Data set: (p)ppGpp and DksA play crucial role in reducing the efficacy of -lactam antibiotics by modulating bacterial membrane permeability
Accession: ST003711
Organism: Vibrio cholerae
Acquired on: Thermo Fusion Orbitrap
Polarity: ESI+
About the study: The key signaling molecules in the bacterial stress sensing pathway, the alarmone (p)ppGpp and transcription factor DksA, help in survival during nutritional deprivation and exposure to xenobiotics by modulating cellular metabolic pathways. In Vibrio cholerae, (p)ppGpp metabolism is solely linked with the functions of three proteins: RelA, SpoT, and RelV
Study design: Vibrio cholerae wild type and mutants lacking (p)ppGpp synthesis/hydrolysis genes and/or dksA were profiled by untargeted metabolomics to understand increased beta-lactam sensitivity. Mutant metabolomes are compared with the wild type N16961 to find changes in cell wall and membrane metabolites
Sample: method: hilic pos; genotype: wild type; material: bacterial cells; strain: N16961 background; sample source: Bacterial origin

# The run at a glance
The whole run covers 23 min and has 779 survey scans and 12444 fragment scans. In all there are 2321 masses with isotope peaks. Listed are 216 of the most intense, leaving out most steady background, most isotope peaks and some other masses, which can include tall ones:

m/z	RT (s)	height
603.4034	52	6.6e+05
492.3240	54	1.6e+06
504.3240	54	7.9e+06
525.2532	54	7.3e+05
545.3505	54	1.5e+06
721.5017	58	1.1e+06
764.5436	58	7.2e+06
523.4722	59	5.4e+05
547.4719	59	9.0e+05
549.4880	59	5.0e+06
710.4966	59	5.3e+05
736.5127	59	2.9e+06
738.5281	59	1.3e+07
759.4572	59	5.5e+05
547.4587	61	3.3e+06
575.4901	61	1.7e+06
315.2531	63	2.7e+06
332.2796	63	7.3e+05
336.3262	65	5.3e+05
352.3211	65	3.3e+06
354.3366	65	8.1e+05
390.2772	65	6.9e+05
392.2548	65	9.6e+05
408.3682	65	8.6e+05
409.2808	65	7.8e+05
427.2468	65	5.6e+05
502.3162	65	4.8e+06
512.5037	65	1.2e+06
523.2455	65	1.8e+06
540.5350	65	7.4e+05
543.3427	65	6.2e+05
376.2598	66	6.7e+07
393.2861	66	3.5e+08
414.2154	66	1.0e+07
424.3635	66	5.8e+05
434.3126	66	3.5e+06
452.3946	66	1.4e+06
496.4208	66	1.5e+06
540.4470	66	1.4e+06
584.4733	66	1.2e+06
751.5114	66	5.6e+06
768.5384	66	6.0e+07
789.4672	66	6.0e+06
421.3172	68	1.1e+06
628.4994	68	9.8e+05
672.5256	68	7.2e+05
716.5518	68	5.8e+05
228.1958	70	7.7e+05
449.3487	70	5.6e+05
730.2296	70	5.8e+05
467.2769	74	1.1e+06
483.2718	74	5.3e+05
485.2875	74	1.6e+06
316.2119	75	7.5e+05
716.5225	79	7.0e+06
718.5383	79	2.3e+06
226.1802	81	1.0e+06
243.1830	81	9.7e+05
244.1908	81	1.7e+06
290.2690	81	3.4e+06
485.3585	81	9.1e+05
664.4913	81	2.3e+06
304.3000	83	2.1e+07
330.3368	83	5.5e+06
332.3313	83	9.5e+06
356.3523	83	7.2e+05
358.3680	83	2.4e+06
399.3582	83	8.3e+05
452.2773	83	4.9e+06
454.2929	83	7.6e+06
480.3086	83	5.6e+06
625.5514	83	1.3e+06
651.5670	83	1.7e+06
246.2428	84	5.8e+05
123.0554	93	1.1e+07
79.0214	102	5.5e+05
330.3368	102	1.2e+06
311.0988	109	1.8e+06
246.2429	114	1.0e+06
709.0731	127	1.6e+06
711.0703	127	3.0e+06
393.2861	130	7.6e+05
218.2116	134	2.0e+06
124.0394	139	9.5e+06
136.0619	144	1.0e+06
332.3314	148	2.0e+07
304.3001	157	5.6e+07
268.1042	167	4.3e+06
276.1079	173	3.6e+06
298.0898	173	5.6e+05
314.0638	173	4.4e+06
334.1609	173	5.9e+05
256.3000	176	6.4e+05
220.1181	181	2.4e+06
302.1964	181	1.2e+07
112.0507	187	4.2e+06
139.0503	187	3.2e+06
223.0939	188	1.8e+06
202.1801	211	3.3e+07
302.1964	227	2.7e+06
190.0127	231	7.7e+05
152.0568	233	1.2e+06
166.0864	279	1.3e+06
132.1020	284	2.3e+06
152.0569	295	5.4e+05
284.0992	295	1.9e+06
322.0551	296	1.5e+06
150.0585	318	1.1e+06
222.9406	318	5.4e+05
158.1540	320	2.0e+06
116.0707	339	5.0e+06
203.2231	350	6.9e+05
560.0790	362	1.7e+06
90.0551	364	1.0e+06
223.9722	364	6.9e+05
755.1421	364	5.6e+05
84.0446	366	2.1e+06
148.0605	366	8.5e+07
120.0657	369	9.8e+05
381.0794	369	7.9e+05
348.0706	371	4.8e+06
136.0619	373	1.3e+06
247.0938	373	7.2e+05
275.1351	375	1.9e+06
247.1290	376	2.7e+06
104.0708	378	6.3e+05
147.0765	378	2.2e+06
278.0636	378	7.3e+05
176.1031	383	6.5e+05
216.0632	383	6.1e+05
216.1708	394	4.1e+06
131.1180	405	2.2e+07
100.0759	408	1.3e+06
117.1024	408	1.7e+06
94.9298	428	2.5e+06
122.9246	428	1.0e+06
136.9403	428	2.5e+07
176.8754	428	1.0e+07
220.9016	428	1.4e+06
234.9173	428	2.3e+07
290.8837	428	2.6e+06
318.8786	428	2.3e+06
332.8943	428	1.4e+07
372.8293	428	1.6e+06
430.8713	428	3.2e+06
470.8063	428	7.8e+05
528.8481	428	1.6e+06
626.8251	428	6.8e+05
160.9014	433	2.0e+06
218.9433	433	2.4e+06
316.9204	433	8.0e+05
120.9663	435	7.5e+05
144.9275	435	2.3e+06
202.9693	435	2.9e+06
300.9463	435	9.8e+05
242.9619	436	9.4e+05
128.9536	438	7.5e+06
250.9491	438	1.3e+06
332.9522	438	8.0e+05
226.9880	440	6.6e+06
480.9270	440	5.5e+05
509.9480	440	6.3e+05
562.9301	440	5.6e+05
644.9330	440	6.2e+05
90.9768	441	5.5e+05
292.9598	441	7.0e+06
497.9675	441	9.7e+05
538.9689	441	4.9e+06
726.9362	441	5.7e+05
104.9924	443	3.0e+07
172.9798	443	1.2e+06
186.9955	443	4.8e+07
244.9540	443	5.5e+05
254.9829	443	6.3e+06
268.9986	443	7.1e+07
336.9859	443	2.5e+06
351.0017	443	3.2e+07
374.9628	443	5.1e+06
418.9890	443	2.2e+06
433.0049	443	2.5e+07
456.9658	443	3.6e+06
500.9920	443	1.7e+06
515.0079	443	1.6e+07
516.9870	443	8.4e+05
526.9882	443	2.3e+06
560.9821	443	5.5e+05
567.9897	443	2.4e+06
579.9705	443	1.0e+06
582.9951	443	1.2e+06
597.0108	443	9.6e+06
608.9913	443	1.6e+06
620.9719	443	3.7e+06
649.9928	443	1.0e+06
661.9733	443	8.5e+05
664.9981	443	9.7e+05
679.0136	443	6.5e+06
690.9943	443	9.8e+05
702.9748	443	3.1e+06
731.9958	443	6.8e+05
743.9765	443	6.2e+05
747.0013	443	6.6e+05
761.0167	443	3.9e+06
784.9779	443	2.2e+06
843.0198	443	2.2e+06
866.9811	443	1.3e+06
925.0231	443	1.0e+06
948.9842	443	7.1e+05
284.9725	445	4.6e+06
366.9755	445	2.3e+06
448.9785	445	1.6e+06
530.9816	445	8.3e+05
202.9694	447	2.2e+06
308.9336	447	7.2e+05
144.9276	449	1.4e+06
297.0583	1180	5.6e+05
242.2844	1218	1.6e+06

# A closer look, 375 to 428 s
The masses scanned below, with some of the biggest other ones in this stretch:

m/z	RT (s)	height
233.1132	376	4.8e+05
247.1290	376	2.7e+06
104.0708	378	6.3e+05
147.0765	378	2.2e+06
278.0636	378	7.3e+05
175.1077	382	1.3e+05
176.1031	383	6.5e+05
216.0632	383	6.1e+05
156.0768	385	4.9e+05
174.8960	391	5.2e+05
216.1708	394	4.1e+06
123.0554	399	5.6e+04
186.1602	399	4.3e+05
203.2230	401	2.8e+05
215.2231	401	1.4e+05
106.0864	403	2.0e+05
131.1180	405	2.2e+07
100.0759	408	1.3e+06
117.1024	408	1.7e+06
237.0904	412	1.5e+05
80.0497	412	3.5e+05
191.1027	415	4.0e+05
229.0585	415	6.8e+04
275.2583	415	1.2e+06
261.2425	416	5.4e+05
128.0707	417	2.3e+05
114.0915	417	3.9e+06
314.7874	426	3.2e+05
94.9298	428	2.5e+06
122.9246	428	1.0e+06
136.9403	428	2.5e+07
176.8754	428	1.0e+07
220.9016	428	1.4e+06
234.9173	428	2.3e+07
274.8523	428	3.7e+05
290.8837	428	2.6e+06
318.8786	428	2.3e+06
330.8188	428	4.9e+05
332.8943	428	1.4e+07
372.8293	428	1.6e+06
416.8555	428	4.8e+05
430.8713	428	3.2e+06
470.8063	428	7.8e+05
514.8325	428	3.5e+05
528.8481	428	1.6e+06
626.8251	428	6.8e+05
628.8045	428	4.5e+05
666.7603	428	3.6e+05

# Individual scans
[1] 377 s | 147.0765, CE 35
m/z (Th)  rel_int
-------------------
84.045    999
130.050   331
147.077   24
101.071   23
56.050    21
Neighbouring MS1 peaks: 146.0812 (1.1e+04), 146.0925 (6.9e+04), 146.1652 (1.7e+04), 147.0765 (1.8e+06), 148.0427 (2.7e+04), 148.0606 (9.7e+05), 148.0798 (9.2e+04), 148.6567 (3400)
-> Neutral formula C5H10N2O3 ([M+H]+); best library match Glutamine, SMILES N=C(O)CCC(N)C(=O)O. Belongs to Organic acids and derivatives > Carboxylic acids and derivatives.
Peak assignments:
147.077: C5H11N2O3+ precursor
130.050: C5H8NO3+ (loss of NH3)
101.071: C4H9N2O+ (loss of CH2O2)
84.045: C4H6NO+ (loss of CH5NO2)
56.050: C3H6N+ (loss of C2H5NO3)

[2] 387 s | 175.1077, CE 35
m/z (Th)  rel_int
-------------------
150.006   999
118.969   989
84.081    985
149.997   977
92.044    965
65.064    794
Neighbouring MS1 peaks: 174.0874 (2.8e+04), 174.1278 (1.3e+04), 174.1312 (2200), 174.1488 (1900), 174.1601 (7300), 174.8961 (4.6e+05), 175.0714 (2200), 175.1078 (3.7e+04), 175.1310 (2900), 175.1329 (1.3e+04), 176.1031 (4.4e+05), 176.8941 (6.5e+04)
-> Ion formula C7H15N2O3+; adduct and structure open. A better scan would help confirm this. Much of the strong signal is not assigned to this ion. The spectrum may be mixed.

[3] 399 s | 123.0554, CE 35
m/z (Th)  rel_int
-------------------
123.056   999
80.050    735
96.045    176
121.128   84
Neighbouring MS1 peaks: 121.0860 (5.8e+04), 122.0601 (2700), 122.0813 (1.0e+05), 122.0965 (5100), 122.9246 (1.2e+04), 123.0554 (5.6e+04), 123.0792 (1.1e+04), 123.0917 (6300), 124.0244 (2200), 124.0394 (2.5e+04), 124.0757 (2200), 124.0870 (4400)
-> Tentatively Nicotinamide, NC(=O)c1cccnc1 or a related isomer (C6H6N2O, [M+H]+). Estimated probability 0.52.
Peak assignments:
123.056: C6H7N2O+ precursor
96.045: C5H6NO+ (loss of HCN)
80.050: C5H6N+ (loss of HNCO)
Chance of each structure for C6H6N2O [M+H]+:
Nicotinamide, NC(=O)c1cccnc1 (48%)
Isonicotinamide, NC(=O)c1ccncc1 (18%)
something else (34%)

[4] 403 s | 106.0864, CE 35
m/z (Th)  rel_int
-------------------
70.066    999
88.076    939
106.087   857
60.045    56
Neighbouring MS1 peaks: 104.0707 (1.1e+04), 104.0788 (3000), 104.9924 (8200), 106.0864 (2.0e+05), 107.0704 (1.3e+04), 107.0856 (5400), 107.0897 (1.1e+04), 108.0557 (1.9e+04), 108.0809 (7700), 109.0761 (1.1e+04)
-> [M+H]+ of C4H11NO2: Diethanolamine, OCCNCCO. Estimated probability 0.92. Likely class: Organonitrogen compounds.
Peak assignments:
106.087: C4H12NO2+ precursor
88.076: C4H10NO+ (loss of H2O)
70.066: C4H8N+ (loss of 2 H2O)
60.045: C2H6NO+ (loss of C2H6O)
Chance of each structure for C4H11NO2 [M+H]+:
Diethanolamine, OCCNCCO (92%)
something else (8%)

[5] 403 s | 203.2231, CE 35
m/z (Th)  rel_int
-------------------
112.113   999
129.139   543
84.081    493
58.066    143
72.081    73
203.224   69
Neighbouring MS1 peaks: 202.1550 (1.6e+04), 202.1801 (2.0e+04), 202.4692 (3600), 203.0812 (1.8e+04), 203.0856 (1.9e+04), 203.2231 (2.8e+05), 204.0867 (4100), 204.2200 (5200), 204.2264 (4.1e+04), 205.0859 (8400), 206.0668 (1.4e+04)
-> Spermine, C10H26N4, [M+H]+, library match (level 2). SMILES C(CCNCCCN)CNCCCN. Class: Organic nitrogen compounds / Organonitrogen compounds.
Peak assignments:
203.224: C10H27N4+ precursor
129.139: C7H17N2+ (loss of C3H10N2)
84.081: C5H10N+
72.081: C4H10N+
58.066: C3H8N+

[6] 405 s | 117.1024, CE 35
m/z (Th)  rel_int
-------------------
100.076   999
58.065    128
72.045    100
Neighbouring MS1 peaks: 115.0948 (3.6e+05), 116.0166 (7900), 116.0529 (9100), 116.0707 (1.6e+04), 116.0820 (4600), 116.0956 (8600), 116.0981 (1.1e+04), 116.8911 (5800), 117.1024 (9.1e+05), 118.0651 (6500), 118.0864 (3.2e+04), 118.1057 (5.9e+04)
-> C5H13N2O+; most likely C5H12N2O as [M+H]+. No structure assigned. Estimated probability 0.98. Likely class: Carboxylic acids and derivatives.
Peak assignments:
100.076: C5H10NO+ (loss of NH3)
72.045: C3H6NO+ (loss of C2H7N)
58.065: C3H8N+ (loss of C2H5NO)
Chance of each structure for C5H12N2O [M+H]+:
N-monoacetylalkane-alpha,omega-diamine, CC(=O)NCCCN (36%)
N-(3-aminopropyl)-N-methylformamide, CN(C=O)CCCN (7%)
something else (57%)

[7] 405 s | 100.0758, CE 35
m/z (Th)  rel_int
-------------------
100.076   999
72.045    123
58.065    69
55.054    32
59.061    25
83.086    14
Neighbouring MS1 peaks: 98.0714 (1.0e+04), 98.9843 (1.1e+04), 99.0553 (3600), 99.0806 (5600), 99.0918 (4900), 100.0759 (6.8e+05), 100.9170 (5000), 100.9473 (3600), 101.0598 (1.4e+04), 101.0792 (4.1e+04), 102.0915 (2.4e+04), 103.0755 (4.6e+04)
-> Appears at about the same time as scan 6, and together they fit one molecule, C5H12N2O, as [M+H]+ there and [M+H-NH3]+ here. The ion is then C5H10NO+.
Peak assignments:
100.076: C5H10NO+ precursor
72.045: C3H6NO+ (loss of C2H4)
58.065: C3H8N+ (loss of C2H2O)
55.054: C4H7+ (loss of CH3NO)

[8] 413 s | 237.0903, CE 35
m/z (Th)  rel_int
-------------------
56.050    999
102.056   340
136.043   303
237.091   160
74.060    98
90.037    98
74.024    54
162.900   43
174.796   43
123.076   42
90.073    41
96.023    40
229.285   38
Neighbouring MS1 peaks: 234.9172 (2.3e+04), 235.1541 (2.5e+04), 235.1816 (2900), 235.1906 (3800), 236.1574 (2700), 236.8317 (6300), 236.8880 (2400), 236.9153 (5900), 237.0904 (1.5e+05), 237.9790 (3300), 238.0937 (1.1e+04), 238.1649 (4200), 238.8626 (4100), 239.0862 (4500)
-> C8H17N2O4S+; most likely C8H16N2O4S as [M+H]+. No structure assigned. Estimated probability 0.95. Likely class: Carboxylic acids and derivatives.
Peak assignments:
237.091: C8H17N2O4S+ precursor
136.043: C4H10NO2S+
123.076: C3H11N2O3+
102.056: C4H8NO2+
90.037: C3H8NS+
74.060: C3H8NO+
74.024: C2H4NO2+
56.050: C3H6N+
Chance of each structure for C8H16N2O4S [M+H]+:
homolanthionine, NC(CCSCCC(N)C(=O)O)C(=O)O (46%)
something else (54%)

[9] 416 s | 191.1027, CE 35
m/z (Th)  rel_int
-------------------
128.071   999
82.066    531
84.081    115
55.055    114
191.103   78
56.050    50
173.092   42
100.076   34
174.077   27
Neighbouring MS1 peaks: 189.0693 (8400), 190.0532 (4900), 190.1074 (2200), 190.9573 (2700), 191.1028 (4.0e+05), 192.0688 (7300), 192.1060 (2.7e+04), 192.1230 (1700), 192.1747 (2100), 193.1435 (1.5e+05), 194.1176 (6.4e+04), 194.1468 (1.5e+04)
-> Level 2: 2,6-diaminopimelic acid | C7H14N2O4 | [M+H]+ | NC(CCCC(N)C(=O)O)C(=O)O. (Carboxylic acids and derivatives).
Peak assignments:
191.103: C7H15N2O4+ precursor
174.077: C7H12NO4+ (loss of NH3)
173.092: C7H13N2O3+ (loss of H2O)
128.071: C6H10NO2+ (loss of CH5NO2)
100.076: C5H10NO+ (loss of C2H5NO3)
84.081: C5H10N+
82.066: C5H8N+
56.050: C3H6N+
55.055: C4H7+

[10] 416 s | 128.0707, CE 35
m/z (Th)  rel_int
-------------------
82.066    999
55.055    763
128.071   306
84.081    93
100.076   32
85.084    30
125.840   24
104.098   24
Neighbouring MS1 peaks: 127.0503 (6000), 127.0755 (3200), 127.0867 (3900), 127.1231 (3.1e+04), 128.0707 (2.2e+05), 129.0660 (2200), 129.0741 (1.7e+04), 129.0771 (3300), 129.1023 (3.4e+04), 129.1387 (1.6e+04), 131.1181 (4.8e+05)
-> Appears at about the same time as scan 9, which has this ion among its fragments, so it may be a piece broken off in the ion source. From this scan alone: Ion formula C6H10NO2+; adduct and structure open. May be an in-source fragment. Estimated probability 1.00.
Peak assignments:
128.071: C6H10NO2+ precursor
84.081: C5H10N+ (loss of CO2)
82.066: C5H8N+ (loss of CH2O2)
55.055: C4H7+ (loss of C2H3NO2)

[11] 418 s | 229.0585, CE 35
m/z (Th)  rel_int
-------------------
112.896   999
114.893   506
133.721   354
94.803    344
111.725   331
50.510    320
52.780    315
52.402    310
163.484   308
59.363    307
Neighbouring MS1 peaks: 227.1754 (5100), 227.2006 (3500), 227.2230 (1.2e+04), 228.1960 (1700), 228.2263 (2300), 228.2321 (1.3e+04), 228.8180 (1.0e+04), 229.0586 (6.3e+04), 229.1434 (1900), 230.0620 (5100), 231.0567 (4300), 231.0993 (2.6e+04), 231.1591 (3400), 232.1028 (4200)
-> Elutes with scan 9, and the two masses fit one molecule, C7H14N2O4, as [M+H]+ there and [M+K]+ here. So this ion is probably C7H14KN2O4+.

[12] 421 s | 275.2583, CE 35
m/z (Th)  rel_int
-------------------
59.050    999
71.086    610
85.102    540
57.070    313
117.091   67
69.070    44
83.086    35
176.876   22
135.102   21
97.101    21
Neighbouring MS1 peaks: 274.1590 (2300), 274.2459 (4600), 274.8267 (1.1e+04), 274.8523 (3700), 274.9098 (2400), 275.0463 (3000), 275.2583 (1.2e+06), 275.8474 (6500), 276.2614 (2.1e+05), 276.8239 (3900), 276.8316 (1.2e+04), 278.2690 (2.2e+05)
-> C16H35O3+; most likely C16H34O3 as [M+H]+. No structure assigned. Estimated probability 0.99.
Peak assignments:
117.091: C6H13O2+
85.102: C6H13+
71.086: C5H11+
69.070: C5H9+
59.050: C3H7O+
57.070: C4H9+
Chance of each structure for C16H34O3 [M+H]+:
1-(1-decoxypropan-2-yloxy)propan-2-ol, CCCCCCCCCCOCC(C)OCC(C)O (11%)
CC(C)CCCC(C)CCOCC(C)OCC(C)O (in silico) (8%)
something else (81%)

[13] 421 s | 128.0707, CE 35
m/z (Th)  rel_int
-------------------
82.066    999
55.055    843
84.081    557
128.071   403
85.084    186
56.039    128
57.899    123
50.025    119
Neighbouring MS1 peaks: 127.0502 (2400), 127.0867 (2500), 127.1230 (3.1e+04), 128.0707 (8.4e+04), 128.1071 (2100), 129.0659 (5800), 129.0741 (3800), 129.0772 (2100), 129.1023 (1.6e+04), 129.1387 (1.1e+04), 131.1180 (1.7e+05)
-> Appears at about the same time as scan 9, whose fragments include this mass, so it may be a piece broken off in the ion source. Without that clue: Ion formula C6H10NO2+; adduct and structure open. May be an in-source fragment. Estimated probability 1.00.
Peak assignments:
128.071: C6H10NO2+ precursor
84.081: C5H10N+ (loss of CO2)
82.066: C5H8N+ (loss of CH2O2)
55.055: C4H7+ (loss of C2H3NO2)

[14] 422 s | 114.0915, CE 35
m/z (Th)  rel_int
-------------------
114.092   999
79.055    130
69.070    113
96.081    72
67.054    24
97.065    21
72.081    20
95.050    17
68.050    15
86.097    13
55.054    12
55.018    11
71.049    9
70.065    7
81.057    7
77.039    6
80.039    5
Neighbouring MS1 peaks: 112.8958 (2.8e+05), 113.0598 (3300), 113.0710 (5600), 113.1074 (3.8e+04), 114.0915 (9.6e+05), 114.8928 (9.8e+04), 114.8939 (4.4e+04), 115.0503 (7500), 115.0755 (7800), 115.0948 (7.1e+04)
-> Ion formula C6H12NO+; adduct and structure open. Estimated probability 1.00.
Peak assignments:
114.092: C6H12NO+ precursor
97.065: C6H9O+ (loss of NH3)
96.081: C6H10N+ (loss of H2O)
86.097: C5H12N+ (loss of CO)
79.055: C6H7+ (loss of H2O + NH3)
72.081: C4H10N+ (loss of C2H2O)
71.049: C4H7O+ (loss of C2H5N)
70.065: C4H8N+ (loss of C2H4O)
69.070: C5H9+ (loss of CH3NO)
68.050: C4H6N+ (loss of C2H6O)
67.054: C5H7+ (loss of CH5NO)
55.054: C4H7+ (loss of C2H5NO)
55.018: C3H3O+ (loss of C3H9N)

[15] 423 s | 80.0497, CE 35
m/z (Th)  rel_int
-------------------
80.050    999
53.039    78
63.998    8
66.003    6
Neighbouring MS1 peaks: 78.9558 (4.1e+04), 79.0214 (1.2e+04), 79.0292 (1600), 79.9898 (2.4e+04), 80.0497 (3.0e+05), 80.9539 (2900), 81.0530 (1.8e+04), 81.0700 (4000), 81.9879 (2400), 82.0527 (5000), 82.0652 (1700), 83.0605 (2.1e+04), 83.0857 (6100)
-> Ion formula C5H6N+; adduct and structure open. Estimated probability 0.96.
Peak assignments:
80.050: C5H6N+ precursor
53.039: C4H5+ (loss of HCN)

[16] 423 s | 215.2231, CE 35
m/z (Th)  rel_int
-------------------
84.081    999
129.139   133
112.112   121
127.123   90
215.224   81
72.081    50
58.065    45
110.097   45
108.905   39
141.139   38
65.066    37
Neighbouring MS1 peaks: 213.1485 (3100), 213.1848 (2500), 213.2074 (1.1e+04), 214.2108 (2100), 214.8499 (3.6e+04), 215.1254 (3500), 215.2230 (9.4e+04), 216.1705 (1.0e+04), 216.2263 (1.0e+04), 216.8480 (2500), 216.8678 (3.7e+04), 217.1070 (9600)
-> C11H27N4+; most likely C11H26N4 as [M+H]+. No structure assigned. Estimated probability 0.98. Likely class: Organonitrogen compounds.
Peak assignments:
215.224: C11H27N4+ precursor
129.139: C7H17N2+ (loss of C4H10N2)
127.123: C7H15N2+ (loss of C4H12N2)
112.112: C7H14N+
110.097: C7H12N+
84.081: C5H10N+
72.081: C4H10N+
58.065: C3H8N+
Chance of each structure for C11H26N4 [M+H]+:
C=NCCCNCCCCNCCCN (23%)
1,4,8,12-tetrazacyclopentadecane, C1CNCCCNCCNCCCNC1 (6%)
1,4,7,11-tetrazacyclopentadecane, C1CCNCCNCCNCCCNC1 (4%)
something else (67%)

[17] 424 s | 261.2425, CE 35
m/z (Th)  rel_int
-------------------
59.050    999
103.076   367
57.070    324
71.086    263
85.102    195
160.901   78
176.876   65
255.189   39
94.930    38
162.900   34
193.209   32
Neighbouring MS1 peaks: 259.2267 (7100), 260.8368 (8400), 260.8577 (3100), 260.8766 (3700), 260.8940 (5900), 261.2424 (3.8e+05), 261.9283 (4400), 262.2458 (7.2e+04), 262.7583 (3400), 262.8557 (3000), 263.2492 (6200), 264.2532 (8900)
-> C15H33O3+; most likely C15H32O3 as [M+H]+. No structure assigned. Estimated probability 0.96. Likely class: Organooxygen compounds.
Peak assignments:
103.076: C5H11O2+
85.102: C6H13+
71.086: C5H11+
59.050: C3H7O+
57.070: C4H9+
Chance of each structure for C15H32O3 [M+H]+:
1-[2-(2-methoxyethoxy)ethoxy]decane, CCCCCCCCCCOCCOCCOC (45%)
something else (55%)

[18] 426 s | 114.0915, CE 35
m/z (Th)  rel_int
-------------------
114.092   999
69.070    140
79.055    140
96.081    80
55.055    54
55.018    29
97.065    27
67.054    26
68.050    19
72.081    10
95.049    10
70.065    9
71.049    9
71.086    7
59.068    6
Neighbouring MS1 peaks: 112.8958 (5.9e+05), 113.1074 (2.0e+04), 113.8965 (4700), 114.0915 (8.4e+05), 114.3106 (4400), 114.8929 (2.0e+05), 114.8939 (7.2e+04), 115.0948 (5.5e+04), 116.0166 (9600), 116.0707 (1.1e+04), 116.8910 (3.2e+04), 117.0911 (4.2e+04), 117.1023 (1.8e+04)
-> Ion formula C6H12NO+; adduct and structure open. Estimated probability 1.00.
Peak assignments:
114.092: C6H12NO+ precursor
97.065: C6H9O+ (loss of NH3)
96.081: C6H10N+ (loss of H2O)
79.055: C6H7+ (loss of H2O + NH3)
72.081: C4H10N+ (loss of C2H2O)
71.086: C5H11+ (loss of HNCO)
71.049: C4H7O+ (loss of C2H5N)
70.065: C4H8N+ (loss of C2H4O)
69.070: C5H9+ (loss of CH3NO)
68.050: C4H6N+ (loss of C2H6O)
67.054: C5H7+ (loss of CH5NO)
55.055: C4H7+ (loss of C2H5NO)
55.018: C3H3O+ (loss of C3H9N)

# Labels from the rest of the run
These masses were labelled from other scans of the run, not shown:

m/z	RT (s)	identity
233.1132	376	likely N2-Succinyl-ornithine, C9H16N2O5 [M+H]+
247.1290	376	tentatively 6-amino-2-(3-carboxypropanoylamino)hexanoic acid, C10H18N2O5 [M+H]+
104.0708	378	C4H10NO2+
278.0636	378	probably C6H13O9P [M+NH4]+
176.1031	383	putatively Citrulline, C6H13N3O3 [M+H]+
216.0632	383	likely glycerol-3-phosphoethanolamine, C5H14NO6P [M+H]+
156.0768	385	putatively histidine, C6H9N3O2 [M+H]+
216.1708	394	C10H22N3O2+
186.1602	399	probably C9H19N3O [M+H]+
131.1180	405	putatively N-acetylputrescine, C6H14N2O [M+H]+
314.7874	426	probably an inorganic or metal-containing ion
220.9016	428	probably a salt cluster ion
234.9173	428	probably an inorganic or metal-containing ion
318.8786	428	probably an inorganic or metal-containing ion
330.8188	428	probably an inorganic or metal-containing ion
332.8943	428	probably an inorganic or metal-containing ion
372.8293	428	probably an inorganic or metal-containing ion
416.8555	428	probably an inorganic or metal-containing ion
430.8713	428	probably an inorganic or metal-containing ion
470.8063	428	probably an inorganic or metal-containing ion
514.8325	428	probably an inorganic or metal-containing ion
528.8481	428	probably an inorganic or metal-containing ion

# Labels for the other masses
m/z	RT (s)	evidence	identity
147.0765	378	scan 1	putatively Glutamine, C5H10N2O3 [M+H]+
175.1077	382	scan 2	probably C7H15N2O3+ (the spectrum may be mixed)
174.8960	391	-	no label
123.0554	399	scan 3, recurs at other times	tentatively Nicotinamide or an isomer, C6H6N2O [M+H]+ (perhaps background, or a peak's tail)
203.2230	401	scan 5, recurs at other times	putatively Spermine, C10H26N4 [M+H]+ (perhaps background, or a peak's tail)
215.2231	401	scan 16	probably C11H26N4 [M+H]+
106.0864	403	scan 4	Diethanolamine, C4H11NO2 [M+H]+, usually a lab contaminant
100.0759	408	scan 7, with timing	probably [M+H-NH3]+ of the molecule that gives 117.1024 (C5H12N2O)
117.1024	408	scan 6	probably C5H12N2O [M+H]+
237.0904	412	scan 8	probably C8H16N2O4S [M+H]+
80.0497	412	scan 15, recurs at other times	C5H6N+ (perhaps background, or a peak's tail)
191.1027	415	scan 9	putatively 2,6-diaminopimelic acid, C7H14N2O4 [M+H]+
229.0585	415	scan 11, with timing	probably [M+K]+ of the molecule that gives 191.1027 (putatively 2,6-diaminopimelic acid)
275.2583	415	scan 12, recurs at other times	probably C16H34O3 [M+H]+ (perhaps background, or a peak's tail)
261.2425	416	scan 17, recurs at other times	probably C15H32O3 [M+H]+ (perhaps background, or a peak's tail)
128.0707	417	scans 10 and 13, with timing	C6H10NO2+, probably an in-source fragment of the molecule that gives 191.1027 (putatively 2,6-diaminopimelic acid)
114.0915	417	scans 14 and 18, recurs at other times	C6H12NO+ (perhaps background, or a peak's tail)
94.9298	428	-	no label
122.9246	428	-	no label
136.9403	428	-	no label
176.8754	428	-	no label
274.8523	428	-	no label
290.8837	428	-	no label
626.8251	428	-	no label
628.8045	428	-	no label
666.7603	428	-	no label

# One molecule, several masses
- At 408 s, 2 masses probably come from one molecule, C5H12N2O: 117.1024 [M+H]+ and 100.0759 [M+H-NH3]+.
- At 415 s, 3 masses probably come from one molecule, putatively 2,6-diaminopimelic acid (C7H14N2O4): 191.1027 [M+H]+, 229.0585 [M+K]+ and 128.0707 fragment.